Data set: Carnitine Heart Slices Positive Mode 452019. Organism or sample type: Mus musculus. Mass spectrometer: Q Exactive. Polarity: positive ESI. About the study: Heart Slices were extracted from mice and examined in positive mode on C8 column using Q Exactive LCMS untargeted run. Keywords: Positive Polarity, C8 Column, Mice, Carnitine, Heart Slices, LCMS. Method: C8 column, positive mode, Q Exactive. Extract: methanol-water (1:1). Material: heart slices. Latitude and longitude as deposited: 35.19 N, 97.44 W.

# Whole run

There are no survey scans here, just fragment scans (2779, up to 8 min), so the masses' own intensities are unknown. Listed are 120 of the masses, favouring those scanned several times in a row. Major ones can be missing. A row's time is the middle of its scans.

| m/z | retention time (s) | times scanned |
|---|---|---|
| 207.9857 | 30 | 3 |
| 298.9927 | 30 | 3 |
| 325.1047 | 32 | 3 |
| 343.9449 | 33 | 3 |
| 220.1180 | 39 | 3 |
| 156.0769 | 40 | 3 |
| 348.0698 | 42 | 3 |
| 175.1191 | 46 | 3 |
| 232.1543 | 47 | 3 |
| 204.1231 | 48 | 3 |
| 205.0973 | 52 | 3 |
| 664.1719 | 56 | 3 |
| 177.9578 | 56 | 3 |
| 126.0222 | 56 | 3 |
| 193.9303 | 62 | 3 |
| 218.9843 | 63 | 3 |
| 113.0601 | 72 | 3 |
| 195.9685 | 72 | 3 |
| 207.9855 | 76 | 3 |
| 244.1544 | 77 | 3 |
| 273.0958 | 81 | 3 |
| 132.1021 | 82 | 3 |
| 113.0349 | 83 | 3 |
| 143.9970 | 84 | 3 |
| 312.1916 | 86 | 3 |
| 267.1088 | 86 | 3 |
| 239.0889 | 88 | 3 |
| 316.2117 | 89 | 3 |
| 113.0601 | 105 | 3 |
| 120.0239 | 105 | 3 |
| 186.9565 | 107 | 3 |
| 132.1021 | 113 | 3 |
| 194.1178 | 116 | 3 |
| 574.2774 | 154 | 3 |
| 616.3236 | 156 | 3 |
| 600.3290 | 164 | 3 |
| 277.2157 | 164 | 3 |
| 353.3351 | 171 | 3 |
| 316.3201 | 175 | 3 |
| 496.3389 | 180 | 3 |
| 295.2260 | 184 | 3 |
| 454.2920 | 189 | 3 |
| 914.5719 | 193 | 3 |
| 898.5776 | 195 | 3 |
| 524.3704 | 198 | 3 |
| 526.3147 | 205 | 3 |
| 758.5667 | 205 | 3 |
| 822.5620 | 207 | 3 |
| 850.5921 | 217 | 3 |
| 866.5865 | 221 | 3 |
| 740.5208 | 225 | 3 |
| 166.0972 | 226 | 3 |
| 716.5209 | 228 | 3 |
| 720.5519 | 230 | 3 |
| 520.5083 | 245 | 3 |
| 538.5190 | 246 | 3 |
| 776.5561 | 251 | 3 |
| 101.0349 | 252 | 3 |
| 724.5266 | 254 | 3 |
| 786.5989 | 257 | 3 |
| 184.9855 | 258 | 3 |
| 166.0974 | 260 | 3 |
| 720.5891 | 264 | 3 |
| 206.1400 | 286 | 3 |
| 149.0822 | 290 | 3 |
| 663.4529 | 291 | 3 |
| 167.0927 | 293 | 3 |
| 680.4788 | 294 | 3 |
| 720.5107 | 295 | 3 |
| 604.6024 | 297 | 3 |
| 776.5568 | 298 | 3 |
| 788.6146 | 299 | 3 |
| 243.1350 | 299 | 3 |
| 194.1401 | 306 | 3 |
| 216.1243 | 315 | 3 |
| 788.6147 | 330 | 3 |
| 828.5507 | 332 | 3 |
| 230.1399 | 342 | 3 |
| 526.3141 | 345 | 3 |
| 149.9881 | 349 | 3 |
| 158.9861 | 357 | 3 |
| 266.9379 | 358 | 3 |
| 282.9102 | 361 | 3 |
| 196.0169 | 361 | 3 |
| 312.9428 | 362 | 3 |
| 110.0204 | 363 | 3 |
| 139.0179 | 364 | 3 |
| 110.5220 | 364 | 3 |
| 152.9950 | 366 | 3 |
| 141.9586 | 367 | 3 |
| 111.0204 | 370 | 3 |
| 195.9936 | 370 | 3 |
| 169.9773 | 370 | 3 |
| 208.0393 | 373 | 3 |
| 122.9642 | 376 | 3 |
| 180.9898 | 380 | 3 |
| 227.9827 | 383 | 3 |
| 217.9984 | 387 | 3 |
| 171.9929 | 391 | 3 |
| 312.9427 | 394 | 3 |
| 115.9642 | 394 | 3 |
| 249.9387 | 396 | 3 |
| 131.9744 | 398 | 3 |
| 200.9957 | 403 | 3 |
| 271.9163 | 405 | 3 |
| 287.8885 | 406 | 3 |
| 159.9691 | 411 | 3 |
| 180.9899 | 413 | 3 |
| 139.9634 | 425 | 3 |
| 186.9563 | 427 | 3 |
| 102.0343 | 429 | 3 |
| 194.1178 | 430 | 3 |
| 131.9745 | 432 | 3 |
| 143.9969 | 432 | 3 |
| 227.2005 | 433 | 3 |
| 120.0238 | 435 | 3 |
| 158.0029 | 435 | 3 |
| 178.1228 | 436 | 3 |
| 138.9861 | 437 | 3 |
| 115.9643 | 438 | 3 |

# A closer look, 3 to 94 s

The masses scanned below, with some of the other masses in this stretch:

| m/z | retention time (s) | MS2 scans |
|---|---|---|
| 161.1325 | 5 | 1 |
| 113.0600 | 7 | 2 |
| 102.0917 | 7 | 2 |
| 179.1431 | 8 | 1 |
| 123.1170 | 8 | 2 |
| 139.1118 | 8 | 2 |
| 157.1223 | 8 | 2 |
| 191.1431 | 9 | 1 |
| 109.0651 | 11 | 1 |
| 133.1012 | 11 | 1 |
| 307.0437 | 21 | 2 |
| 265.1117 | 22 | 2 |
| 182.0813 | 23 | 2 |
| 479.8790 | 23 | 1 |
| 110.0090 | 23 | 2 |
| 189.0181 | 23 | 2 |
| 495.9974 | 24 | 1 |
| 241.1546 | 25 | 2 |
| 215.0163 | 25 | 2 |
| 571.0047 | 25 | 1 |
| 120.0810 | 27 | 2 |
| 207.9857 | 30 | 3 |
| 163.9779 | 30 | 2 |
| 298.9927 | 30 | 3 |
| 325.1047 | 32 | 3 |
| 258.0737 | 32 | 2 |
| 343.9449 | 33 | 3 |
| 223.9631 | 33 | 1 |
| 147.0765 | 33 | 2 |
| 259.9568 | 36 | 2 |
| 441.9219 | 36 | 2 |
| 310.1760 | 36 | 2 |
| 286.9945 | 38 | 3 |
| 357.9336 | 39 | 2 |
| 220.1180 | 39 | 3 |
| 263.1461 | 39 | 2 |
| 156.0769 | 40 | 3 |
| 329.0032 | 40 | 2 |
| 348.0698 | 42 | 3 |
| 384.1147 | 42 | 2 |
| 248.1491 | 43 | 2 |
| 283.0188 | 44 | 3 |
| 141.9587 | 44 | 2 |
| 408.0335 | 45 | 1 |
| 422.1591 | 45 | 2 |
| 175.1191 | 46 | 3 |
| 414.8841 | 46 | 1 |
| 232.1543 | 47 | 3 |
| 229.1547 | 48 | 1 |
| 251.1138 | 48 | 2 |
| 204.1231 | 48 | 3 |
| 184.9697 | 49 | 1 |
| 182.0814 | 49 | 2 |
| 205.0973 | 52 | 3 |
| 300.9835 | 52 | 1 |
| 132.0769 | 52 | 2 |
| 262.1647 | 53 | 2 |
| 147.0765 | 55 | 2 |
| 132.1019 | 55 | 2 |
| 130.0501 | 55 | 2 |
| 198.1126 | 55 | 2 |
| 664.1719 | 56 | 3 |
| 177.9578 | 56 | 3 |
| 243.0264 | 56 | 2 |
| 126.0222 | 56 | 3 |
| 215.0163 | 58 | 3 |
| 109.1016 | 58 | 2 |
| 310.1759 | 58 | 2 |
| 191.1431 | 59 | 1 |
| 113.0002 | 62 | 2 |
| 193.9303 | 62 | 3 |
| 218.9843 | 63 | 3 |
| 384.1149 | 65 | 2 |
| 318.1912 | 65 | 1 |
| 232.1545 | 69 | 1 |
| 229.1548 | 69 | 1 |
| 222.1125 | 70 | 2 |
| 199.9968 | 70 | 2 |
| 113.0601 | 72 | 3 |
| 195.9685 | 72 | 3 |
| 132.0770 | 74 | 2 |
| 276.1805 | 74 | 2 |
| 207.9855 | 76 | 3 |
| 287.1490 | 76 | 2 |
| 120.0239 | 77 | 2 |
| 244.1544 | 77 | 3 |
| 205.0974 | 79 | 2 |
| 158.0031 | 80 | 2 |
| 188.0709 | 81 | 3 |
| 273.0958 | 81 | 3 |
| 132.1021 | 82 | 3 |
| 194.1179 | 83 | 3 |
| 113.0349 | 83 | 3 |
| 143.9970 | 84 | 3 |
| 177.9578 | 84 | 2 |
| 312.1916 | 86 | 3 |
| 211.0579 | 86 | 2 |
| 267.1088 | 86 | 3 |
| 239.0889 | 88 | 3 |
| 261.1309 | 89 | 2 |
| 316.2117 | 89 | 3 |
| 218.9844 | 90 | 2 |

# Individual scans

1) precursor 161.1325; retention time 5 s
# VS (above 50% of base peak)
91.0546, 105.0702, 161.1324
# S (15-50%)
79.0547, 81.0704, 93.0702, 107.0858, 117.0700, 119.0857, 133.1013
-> Ion formula C12H17+; adduct and structure open. Confidence 0.99.
Peaks: 79.0547 = C6H7+ (loss of C6H10); 81.0704 = C6H9+ (loss of C6H8); 91.0546 = C7H7+ (loss of C5H10); 93.0702 = C7H9+ (loss of C5H8); 105.0702 = C8H9+ (loss of C4H8); 107.0858 = C8H11+ (loss of C4H6); 117.0700 = C9H9+ (loss of C3H8); 119.0857 = C9H11+ (loss of C3H6); 133.1013 = C10H13+ (loss of C2H4); 161.1324 = C12H17+ (precursor)

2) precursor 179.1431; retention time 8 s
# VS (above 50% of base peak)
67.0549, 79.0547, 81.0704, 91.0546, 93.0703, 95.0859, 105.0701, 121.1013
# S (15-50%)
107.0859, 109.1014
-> Ion formula C12H19O+; adduct and structure open. Confidence 1.00.
Peaks: 67.0549 = C5H7+ (loss of C7H12O); 79.0547 = C6H7+ (loss of C6H12O); 81.0704 = C6H9+ (loss of C6H10O); 91.0546 = C7H7+ (loss of C5H12O); 93.0703 = C7H9+ (loss of C5H10O); 95.0859 = C7H11+ (loss of C5H8O); 105.0701 = C8H9+ (loss of C4H10O); 107.0859 = C8H11+ (loss of C4H8O); 109.1014 = C8H13+ (loss of C4H6O); 121.1013 = C9H13+ (loss of C3H6O)

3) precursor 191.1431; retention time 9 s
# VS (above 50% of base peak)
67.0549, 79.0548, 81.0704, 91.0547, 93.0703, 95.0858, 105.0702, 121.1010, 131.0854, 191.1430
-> C13H19O+ fits the precursor's mass; [M+H]+ of C13H18O. Structure not assigned.
Peaks: 67.0549 = C5H7+ (loss of C8H12O); 79.0548 = C6H7+ (loss of C7H12O); 81.0704 = C6H9+ (loss of C7H10O); 91.0547 = C7H7+ (loss of C6H12O); 93.0703 = C7H9+ (loss of C6H10O); 95.0858 = C7H11+ (loss of C6H8O); 105.0702 = C8H9+ (loss of C5H10O); 121.1010 = C9H13+ (loss of C4H6O); 131.0854 = C10H11+ (loss of C3H8O); 191.1430 = C13H19O+ (precursor)

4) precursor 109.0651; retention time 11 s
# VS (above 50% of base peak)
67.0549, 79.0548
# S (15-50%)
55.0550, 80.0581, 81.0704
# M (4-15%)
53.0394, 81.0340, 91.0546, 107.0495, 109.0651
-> Ion formula C7H9O+; adduct and structure open. Confidence 1.00.
Peaks: 53.0394 = C4H5+ (loss of C3H4O); 55.0550 = C4H7+ (loss of C3H2O); 67.0549 = C5H7+ (loss of C2H2O); 79.0548 = C6H7+ (loss of CH2O); 81.0340 = C5H5O+ (loss of C2H4); 81.0704 = C6H9+ (loss of CO); 91.0546 = C7H7+ (loss of H2O); 109.0651 = C7H9O+ (precursor)

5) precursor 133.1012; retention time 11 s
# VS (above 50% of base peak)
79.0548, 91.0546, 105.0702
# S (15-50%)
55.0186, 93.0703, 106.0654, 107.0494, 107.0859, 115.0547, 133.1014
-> Ion formula C10H13+; adduct and structure open. Confidence 1.00.
Ranked candidates for C10H14O [M+H-H2O]+: 2,4,7-decatrienal, CCC=CCC=CC=CC=O: 17%; deca-3,5,7,9-tetraen-2-ol, C=CC=CC=CC=CC(C)O: 11%; Perillaldehyde, C=C(C)C1CC=C(C=O)CC1: 6%; not listed: 66%
Peaks: 79.0548 = C6H7+ (loss of C4H6); 91.0546 = C7H7+ (loss of C3H6); 93.0703 = C7H9+ (loss of C3H4); 105.0702 = C8H9+ (loss of C2H4); 107.0859 = C8H11+ (loss of C2H2); 133.1014 = C10H13+ (precursor)

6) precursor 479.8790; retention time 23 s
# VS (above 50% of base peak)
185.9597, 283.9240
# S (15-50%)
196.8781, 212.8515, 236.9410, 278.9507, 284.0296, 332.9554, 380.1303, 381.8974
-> Likely inorganic or metal-containing ion. Confidence 0.80.

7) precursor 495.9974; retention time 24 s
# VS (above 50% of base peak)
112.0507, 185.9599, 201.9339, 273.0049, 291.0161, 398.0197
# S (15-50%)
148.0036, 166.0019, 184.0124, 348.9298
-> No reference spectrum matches. No formula scored well. Fragments with one fitting formula: 112.0507 C4H6N3O+.

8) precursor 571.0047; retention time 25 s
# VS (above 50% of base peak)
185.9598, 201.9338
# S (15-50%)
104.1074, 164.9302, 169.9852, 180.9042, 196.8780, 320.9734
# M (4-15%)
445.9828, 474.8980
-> Likely inorganic or metal-containing ion. Confidence 0.80.

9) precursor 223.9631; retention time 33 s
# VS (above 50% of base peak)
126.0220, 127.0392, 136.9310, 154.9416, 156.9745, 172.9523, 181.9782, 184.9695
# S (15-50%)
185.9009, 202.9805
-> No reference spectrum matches. No formula scored well.

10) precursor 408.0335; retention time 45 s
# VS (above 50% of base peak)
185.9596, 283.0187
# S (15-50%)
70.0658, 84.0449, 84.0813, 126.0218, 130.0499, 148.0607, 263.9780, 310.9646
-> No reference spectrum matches. No formula scored well. Fragments with one fitting formula: 130.0499 C5H8NO3+, 84.0813 C5H10N+, 84.0449 C4H6NO+, 70.0658 C4H8N+.

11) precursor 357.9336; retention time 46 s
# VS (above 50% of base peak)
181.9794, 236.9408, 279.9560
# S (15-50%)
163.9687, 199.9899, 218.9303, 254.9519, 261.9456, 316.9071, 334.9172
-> Likely inorganic or metal-containing ion. Confidence 0.80.

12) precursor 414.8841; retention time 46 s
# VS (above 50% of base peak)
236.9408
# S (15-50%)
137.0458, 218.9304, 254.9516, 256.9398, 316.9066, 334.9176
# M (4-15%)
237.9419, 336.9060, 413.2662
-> Likely inorganic or metal-containing ion. Confidence 0.80.

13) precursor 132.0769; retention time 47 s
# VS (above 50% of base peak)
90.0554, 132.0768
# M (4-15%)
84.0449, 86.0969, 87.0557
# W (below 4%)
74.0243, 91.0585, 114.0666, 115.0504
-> Ion formula C4H10N3O2+; adduct and structure open. Confidence 1.00. Class: Carboxylic acids and derivatives. May be an in-source fragment.
Peaks: 87.0557 = C3H7N2O+ (loss of CH3NO); 90.0554 = C3H8NO2+ (loss of CH2N2); 132.0768 = C4H10N3O2+ (precursor)

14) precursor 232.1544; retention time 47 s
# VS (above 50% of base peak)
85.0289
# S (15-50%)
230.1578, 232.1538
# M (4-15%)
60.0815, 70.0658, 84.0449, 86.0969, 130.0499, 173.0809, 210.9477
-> Level 3: CAR 4:0 | C11H21NO4 | [M+H]+. Branching and the place of the chain on the backbone are not determined.
Peaks: 60.0815 = C3H10N+ (loss of C8H12O4); 70.0658 = C4H8N+ (loss of C7H14O4); 84.0449 = C4H6NO+ (loss of C7H16O3); 85.0289 = C4H5O2+ (loss of C7H17NO2); 86.0969 = C5H12N+ (loss of C6H10O4); 130.0499 = C5H8NO3+ (loss of C6H14O); 173.0809 = C8H13O4+ (loss of C3H9N); 232.1538 = C11H22NO4+ (precursor)

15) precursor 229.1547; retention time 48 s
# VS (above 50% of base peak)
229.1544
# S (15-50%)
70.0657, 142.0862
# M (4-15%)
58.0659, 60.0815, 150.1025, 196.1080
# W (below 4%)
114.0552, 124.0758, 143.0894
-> Ion formula C11H21N2O3+; adduct and structure open. Confidence 0.99.
Peaks: 58.0659 = C3H8N+ (loss of C8H13NO3); 60.0815 = C3H10N+ (loss of C8H11NO3); 70.0657 = C4H8N+ (loss of C7H13NO3); 114.0552 = C5H8NO2+ (loss of C6H13NO); 124.0758 = C7H10NO+ (loss of C4H11NO2); 142.0862 = C7H12NO2+ (loss of C4H9NO); 229.1544 = C11H21N2O3+ (precursor)

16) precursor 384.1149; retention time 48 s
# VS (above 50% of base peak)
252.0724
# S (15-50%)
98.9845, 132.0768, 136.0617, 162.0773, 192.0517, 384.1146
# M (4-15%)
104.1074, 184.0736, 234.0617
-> Formula C14H17N5O8, ion [M+H]+. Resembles S-N6-succinyladenosine (C(O)C1OC(n2cnc3c(NC(CC(=O)O)C(=O)O)ncnc32)C(O)C1O) but not peak for peak; possibly an isomer.

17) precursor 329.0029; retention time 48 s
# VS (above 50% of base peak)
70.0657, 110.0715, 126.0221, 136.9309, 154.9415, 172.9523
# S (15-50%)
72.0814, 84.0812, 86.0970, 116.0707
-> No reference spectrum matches. No formula scored well. Fragments with one fitting formula: 116.0707 C5H10NO2+, 110.0715 C5H8N3+, 86.0970 C5H12N+, 84.0812 C5H10N+, 72.0814 C4H10N+, 70.0657 C4H8N+.

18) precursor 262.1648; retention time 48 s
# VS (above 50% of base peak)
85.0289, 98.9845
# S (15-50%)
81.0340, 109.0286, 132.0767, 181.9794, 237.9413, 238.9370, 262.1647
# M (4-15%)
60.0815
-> [M+H]+ of CAR 5:0;O, C12H23NO5 (rule-based lipid annotation). The places of the oxygens and of any double bond are not determined.
Peaks: 60.0815 = C3H10N+; 81.0340 = C5H5O+; 85.0289 = C4H5O2+ (loss of C8H19NO3); 109.0286 = C6H5O2+; 262.1647 = C12H24NO5+ (precursor)

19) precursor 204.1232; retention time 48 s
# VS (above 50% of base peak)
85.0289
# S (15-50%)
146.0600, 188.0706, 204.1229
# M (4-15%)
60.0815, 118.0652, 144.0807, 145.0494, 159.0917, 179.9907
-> Ion formula C9H18NO4+; adduct and structure open. Confidence 0.99.
Peaks: 60.0815 = C3H10N+ (loss of C6H8O4); 85.0289 = C4H5O2+ (loss of C5H13NO2); 118.0652 = C8H8N+; 145.0494 = C6H9O4+ (loss of C3H9N); 204.1229 = C9H18NO4+ (precursor)

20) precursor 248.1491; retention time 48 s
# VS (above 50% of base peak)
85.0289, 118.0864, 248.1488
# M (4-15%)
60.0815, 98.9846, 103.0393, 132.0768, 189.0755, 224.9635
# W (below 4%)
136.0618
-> Fragments are those of a acylcarnitine. Mass fits CAR 4:0;O, C11H21NO5, as [M+H]+. The places of the oxygens and of any double bond are not determined.
Peaks: 60.0815 = C3H10N+ (loss of C8H12O5); 85.0289 = C4H5O2+ (loss of C7H17NO3); 103.0393 = C4H7O3+ (loss of C7H15NO2); 118.0864 = C5H12NO2+ (loss of C6H10O3); 189.0755 = C8H13O5+ (loss of C3H9N)

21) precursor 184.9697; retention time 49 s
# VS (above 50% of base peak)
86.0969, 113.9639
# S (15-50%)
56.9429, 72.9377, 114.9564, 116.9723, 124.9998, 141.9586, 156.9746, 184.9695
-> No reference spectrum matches. No formula scored well. Neutral losses: CO to 156.9746.

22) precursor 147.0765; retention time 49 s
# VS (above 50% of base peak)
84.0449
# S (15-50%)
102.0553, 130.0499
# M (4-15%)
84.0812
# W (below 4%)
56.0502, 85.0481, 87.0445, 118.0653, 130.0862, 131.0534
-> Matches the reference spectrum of Glutamine. Formula C5H10N2O3, ion [M+H]+, structure N=C(O)CCC(N)C(=O)O. No standard was run, so an isomer is possible.
Peaks: 56.0502 = C3H6N+ (loss of C2H5NO3); 84.0449 = C4H6NO+ (loss of CH5NO2); 102.0553 = C4H8NO2+ (loss of CH3NO); 130.0499 = C5H8NO3+ (loss of NH3)

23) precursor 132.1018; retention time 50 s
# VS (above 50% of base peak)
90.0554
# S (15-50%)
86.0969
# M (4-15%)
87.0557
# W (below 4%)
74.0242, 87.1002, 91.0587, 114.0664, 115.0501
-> Likely formula C6H13NO2 ([M+H]+, ion C6H14NO2+). Confidence 0.99. Class: Carboxylic acids and derivatives.
Ranked candidates for C6H13NO2 [M+H]+: 2-(propan-2-ylamino)propanoic acid, CC(C)NC(C)C(=O)O: 6%; Leucine, CC(C)CC(N)C(=O)O: 5%; not listed: 89%
Peaks: 86.0969 = C5H12N+ (loss of CH2O2); 90.0554 = C3H8NO2+ (loss of C3H6)

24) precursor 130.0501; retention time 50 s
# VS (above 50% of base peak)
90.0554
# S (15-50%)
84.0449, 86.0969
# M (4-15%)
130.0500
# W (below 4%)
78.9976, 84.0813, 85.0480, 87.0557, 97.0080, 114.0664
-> Comes out with scan 22, and the two masses fit one molecule, C5H10N2O3, as [M+H]+ there and [M+H-NH3]+ here. That would make the ion C5H8NO3+.
Peaks: 84.0449 = C4H6NO+ (loss of CH2O2); 130.0500 = C5H8NO3+ (precursor)

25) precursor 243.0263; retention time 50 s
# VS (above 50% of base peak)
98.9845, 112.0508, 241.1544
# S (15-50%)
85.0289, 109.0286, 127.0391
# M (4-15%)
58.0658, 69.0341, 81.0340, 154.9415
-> Ion formula C6H12O8P+; adduct and structure open. Another ion of the same compound would help confirm this. Confidence 0.98.
Peaks: 69.0341 = C4H5O+ (loss of C2H7O7P); 81.0340 = C5H5O+; 85.0289 = C4H5O2+ (loss of C2H7O6P); 98.9845 = H4O4P+ (loss of C6H8O4); 109.0286 = C6H5O2+; 127.0391 = C6H7O3+

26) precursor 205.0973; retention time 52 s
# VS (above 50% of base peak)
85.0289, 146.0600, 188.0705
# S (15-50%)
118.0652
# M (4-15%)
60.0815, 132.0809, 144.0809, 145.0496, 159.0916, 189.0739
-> Ion formula C11H13N2O2+; adduct and structure open. Confidence 1.00. Class: Indoles and derivatives.
Peaks: 85.0289 = C4H5O2+ (loss of C7H8N2); 118.0652 = C8H8N+ (loss of C3H5NO2); 132.0809 = C9H10N+ (loss of C2H3NO2); 144.0809 = C10H10N+ (loss of CH3NO2); 146.0600 = C9H8NO+ (loss of C2H5NO); 159.0916 = C10H11N2+ (loss of CH2O2); 188.0705 = C11H10NO2+ (loss of NH3)

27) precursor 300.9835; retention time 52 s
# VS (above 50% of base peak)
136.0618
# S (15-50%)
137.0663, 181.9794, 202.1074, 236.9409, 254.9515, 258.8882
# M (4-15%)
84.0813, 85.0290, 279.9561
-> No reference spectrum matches. No formula scored well. Fragments with one fitting formula: 85.0290 C4H5O2+, 84.0813 C5H10N+.

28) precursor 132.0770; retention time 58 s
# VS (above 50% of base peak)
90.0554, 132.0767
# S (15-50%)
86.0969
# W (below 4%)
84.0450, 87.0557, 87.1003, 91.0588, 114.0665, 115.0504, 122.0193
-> Ion formula C4H10N3O2+; adduct and structure open. Confidence 1.00. Class: Carboxylic acids and derivatives. May be an in-source fragment.
Peaks: 90.0554 = C3H8NO2+ (loss of CH2N2); 132.0767 = C4H10N3O2+ (precursor)

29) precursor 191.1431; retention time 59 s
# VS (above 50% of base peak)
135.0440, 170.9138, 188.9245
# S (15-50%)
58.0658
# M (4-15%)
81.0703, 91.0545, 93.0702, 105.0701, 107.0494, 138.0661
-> Ion formula probably C13H19O+. Another ion of the same compound would help confirm this. Much of the strong signal is not assigned to this ion.

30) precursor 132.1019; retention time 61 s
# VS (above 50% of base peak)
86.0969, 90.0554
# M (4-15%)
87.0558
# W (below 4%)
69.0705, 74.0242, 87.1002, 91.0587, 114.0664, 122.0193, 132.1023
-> Likely formula C6H13NO2 ([M+H]+, ion C6H14NO2+). Confidence 0.98. Class: Carboxylic acids and derivatives.
Peaks: 86.0969 = C5H12N+ (loss of CH2O2); 90.0554 = C3H8NO2+ (loss of C3H6); 132.1023 = C6H14NO2+ (precursor)

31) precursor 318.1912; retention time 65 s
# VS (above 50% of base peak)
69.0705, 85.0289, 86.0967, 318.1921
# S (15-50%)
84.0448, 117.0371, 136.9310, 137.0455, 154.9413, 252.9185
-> Lipid: CAR 8:1;O2 (C15H27NO6, [M+H]+). The places of the oxygens and of any double bond are not determined.
Peaks: 69.0705 = C5H9+; 84.0448 = C4H6NO+; 85.0289 = C4H5O2+; 86.0967 = C5H12N+; 137.0455 = C4H9O5+ (loss of C11H19NO); 318.1921 = C15H28NO6+ (precursor)

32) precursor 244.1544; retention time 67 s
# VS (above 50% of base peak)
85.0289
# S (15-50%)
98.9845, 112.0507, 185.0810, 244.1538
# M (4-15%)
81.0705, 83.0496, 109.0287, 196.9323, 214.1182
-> Lipid: CAR 5:1 (C12H21NO4, [M+H]+). Double-bond position and branching are not determined.
Peaks: 81.0705 = C6H9+ (loss of C6H13NO4); 83.0496 = C5H7O+ (loss of C7H15NO3); 85.0289 = C4H5O2+ (loss of C8H17NO2); 109.0287 = C6H5O2+; 185.0810 = C9H13O4+ (loss of C3H9N); 244.1538 = C12H22NO4+ (precursor)

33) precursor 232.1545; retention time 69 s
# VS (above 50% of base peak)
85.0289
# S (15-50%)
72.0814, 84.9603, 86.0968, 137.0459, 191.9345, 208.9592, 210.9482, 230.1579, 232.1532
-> acylcarnitine; CAR 4:0; C11H21NO4; [M+H]+.
Peaks: 72.0814 = C4H10N+ (loss of C7H12O4); 85.0289 = C4H5O2+ (loss of C7H17NO2); 86.0968 = C5H12N+ (loss of C6H10O4); 232.1532 = C11H22NO4+ (precursor)

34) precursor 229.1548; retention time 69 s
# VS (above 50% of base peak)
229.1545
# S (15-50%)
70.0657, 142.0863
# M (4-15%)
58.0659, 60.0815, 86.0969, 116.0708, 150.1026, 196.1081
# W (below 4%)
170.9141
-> Ion formula C11H21N2O3+; adduct and structure open. Confidence 0.99.
Peaks: 58.0659 = C3H8N+ (loss of C8H13NO3); 60.0815 = C3H10N+ (loss of C8H11NO3); 70.0657 = C4H8N+ (loss of C7H13NO3); 86.0969 = C5H12N+ (loss of C6H9NO3); 116.0708 = C5H10NO2+ (loss of C6H11NO); 142.0863 = C7H12NO2+ (loss of C4H9NO); 229.1545 = C11H21N2O3+ (precursor)

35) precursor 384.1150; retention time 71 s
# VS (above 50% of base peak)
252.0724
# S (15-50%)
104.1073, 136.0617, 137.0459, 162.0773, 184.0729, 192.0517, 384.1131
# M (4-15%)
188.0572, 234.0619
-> Formula C14H17N5O8, ion [M+H]+. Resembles S-N6-succinyladenosine (O=C(O)CC(Nc1ncnc2c1ncn2C1OC(CO)C(O)C1O)C(=O)O) but not peak for peak; possibly an isomer.
Peaks: 188.0572 = C8H6N5O+ (loss of C6H12O7); 384.1131 = C14H18N5O8+ (precursor)

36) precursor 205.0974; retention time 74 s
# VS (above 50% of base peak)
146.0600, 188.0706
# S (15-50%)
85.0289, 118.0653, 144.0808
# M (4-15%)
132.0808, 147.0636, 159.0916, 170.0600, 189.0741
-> [M+H]+, C11H12N2O2, NC(Cc1c[nH]c2ccccc12)C(=O)O, Tryptophan [level 2] Alternative with the same formula: O=C(O)CNCc1c[nH]c2ccccc12.
Peaks: 118.0653 = C8H8N+ (loss of C3H5NO2); 132.0808 = C9H10N+ (loss of C2H3NO2); 144.0808 = C10H10N+ (loss of CH3NO2); 146.0600 = C9H8NO+ (loss of C2H5NO); 159.0916 = C10H11N2+ (loss of CH2O2); 170.0600 = C11H8NO+ (loss of H2O + NH3); 188.0706 = C11H10NO2+ (loss of NH3)

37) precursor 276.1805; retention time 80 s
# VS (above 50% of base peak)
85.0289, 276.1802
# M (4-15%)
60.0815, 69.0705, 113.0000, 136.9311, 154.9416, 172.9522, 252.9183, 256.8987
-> CAR 6:0;O, C13H25NO5, [M+H]+; acylcarnitine by its class-specific fragments.
Peaks: 60.0815 = C3H10N+; 69.0705 = C5H9+; 85.0289 = C4H5O2+ (loss of C9H21NO3); 276.1802 = C13H26NO5+ (precursor)

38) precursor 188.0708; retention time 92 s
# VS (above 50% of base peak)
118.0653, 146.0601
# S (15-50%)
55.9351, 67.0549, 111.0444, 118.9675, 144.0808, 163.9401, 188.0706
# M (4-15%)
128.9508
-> This mass peaks at the same time as that of scan 36, and together they fit one molecule, C11H12N2O2, as [M+H]+ there and [M+H-NH3]+ here. The ion is then C11H10NO2+.
Peaks: 67.0549 = C5H7+ (loss of C6H3NO2); 111.0444 = C6H7O2+ (loss of C5H3N); 118.0653 = C8H8N+ (loss of C3H2O2); 144.0808 = C10H10N+ (loss of CO2); 146.0601 = C9H8NO+ (loss of C2H2O); 188.0706 = C11H10NO2+ (precursor)

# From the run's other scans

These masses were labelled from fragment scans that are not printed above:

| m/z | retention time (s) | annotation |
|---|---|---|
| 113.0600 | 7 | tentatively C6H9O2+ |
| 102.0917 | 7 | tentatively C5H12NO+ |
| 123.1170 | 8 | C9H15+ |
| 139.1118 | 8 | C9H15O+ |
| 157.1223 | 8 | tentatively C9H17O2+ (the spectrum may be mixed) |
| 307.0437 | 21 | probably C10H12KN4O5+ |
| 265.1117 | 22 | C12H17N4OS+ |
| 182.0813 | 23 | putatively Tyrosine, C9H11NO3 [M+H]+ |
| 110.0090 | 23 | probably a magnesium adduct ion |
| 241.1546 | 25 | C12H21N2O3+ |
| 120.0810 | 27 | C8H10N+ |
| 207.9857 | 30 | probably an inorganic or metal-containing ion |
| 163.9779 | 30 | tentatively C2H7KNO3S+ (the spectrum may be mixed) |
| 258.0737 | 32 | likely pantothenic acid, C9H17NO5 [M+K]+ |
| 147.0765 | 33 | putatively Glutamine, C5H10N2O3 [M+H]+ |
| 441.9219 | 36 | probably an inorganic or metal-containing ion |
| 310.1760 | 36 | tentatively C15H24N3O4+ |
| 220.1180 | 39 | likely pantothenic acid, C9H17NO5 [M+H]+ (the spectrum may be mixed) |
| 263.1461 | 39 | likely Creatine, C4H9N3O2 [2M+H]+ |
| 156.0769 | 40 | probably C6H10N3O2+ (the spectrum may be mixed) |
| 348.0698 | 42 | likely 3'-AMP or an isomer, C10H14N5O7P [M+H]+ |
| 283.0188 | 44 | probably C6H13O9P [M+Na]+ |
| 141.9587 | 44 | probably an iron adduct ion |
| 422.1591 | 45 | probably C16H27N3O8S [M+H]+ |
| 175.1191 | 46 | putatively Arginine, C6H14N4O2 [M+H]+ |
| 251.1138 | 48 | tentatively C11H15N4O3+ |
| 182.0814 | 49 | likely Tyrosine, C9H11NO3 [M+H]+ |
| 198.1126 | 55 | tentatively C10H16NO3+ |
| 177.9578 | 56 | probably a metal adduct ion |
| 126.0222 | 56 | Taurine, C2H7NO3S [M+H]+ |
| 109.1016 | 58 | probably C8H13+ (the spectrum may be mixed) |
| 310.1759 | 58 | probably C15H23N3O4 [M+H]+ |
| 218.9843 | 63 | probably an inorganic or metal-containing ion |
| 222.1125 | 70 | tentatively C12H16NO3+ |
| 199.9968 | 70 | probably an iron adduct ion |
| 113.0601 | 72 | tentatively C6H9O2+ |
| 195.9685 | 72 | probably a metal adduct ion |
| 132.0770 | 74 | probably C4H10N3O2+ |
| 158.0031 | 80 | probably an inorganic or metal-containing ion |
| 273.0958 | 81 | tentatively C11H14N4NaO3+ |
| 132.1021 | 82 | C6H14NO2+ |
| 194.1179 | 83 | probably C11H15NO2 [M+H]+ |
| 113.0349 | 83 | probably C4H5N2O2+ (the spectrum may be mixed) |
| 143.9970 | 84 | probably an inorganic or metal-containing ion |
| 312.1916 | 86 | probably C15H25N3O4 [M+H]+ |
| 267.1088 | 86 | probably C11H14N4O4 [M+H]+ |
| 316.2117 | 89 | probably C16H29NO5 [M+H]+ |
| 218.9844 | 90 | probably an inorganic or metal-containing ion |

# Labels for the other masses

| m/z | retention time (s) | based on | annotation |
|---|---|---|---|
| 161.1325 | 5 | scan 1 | C12H17+ |
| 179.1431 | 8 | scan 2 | C12H19O+ |
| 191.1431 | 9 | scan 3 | probably C13H18O [M+H]+ |
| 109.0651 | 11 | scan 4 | C7H9O+ |
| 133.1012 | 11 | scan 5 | C10H13+ |
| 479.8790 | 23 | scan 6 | probably an inorganic or metal-containing ion |
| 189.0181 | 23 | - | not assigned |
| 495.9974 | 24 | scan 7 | not assigned |
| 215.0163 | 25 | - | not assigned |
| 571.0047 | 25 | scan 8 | probably an inorganic or metal-containing ion |
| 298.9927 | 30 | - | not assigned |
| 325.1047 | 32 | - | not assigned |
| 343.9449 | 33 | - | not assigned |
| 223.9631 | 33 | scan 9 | not assigned |
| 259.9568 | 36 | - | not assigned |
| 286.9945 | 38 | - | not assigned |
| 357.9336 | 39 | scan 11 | probably an inorganic or metal-containing ion |
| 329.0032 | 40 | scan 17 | not assigned |
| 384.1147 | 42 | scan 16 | tentatively S-N6-succinyladenosine or an isomer, C14H17N5O8 [M+H]+ |
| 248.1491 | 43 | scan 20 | CAR 4:0;O, C11H21NO5 [M+H]+ |
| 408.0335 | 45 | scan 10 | not assigned |
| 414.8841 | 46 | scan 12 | probably an inorganic or metal-containing ion |
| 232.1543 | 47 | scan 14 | CAR 4:0, C11H21NO4 [M+H]+ |
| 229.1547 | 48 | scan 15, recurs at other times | C11H21N2O3+ (perhaps background, or a peak's tail) |
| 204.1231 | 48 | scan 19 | C9H18NO4+ |
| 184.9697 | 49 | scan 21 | not assigned |
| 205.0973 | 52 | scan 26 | C11H13N2O2+ |
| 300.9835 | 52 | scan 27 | not assigned |
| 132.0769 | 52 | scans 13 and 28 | C4H10N3O2+ |
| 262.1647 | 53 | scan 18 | CAR 5:0;O, C12H23NO5 [M+H]+ |
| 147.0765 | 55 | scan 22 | putatively Glutamine, C5H10N2O3 [M+H]+ |
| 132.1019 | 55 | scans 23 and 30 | probably C6H13NO2 [M+H]+ |
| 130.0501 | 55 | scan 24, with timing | probably [M+H-NH3]+ of the molecule that gives 147.0765 (putatively Glutamine) |
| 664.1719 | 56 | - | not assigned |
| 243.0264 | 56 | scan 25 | probably C6H12O8P+ |
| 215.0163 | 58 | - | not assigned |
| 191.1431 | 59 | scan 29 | tentatively C13H19O+ (the spectrum may be mixed) |
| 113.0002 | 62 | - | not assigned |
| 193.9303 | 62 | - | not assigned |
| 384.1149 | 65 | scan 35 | tentatively S-N6-succinyladenosine or an isomer, C14H17N5O8 [M+H]+ |
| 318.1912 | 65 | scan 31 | CAR 8:1;O2, C15H27NO6 [M+H]+ |
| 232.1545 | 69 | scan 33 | CAR 4:0, C11H21NO4 [M+H]+ |
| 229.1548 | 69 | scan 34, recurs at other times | C11H21N2O3+ (perhaps background, or a peak's tail) |
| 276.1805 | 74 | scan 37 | CAR 6:0;O, C13H25NO5 [M+H]+ |
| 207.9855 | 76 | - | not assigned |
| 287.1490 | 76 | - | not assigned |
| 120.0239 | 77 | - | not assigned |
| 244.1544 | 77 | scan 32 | CAR 5:1, C12H21NO4 [M+H]+ |
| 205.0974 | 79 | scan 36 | putatively Tryptophan or an isomer, C11H12N2O2 [M+H]+ |
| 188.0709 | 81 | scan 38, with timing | probably [M+H-NH3]+ of the molecule that gives 205.0974 (putatively Tryptophan or an isomer) |
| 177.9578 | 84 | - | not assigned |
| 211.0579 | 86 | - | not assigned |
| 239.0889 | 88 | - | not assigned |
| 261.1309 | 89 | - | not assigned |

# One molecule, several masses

- At 55 s, 2 masses probably come from one molecule, putatively Glutamine (C5H10N2O3): 147.0765 [M+H]+ and 130.0501 [M+H-NH3]+.
- At 79 s, 2 masses probably come from one molecule, putatively Tryptophan or an isomer (C11H12N2O2): 205.0974 [M+H]+ and 188.0709 [M+H-NH3]+.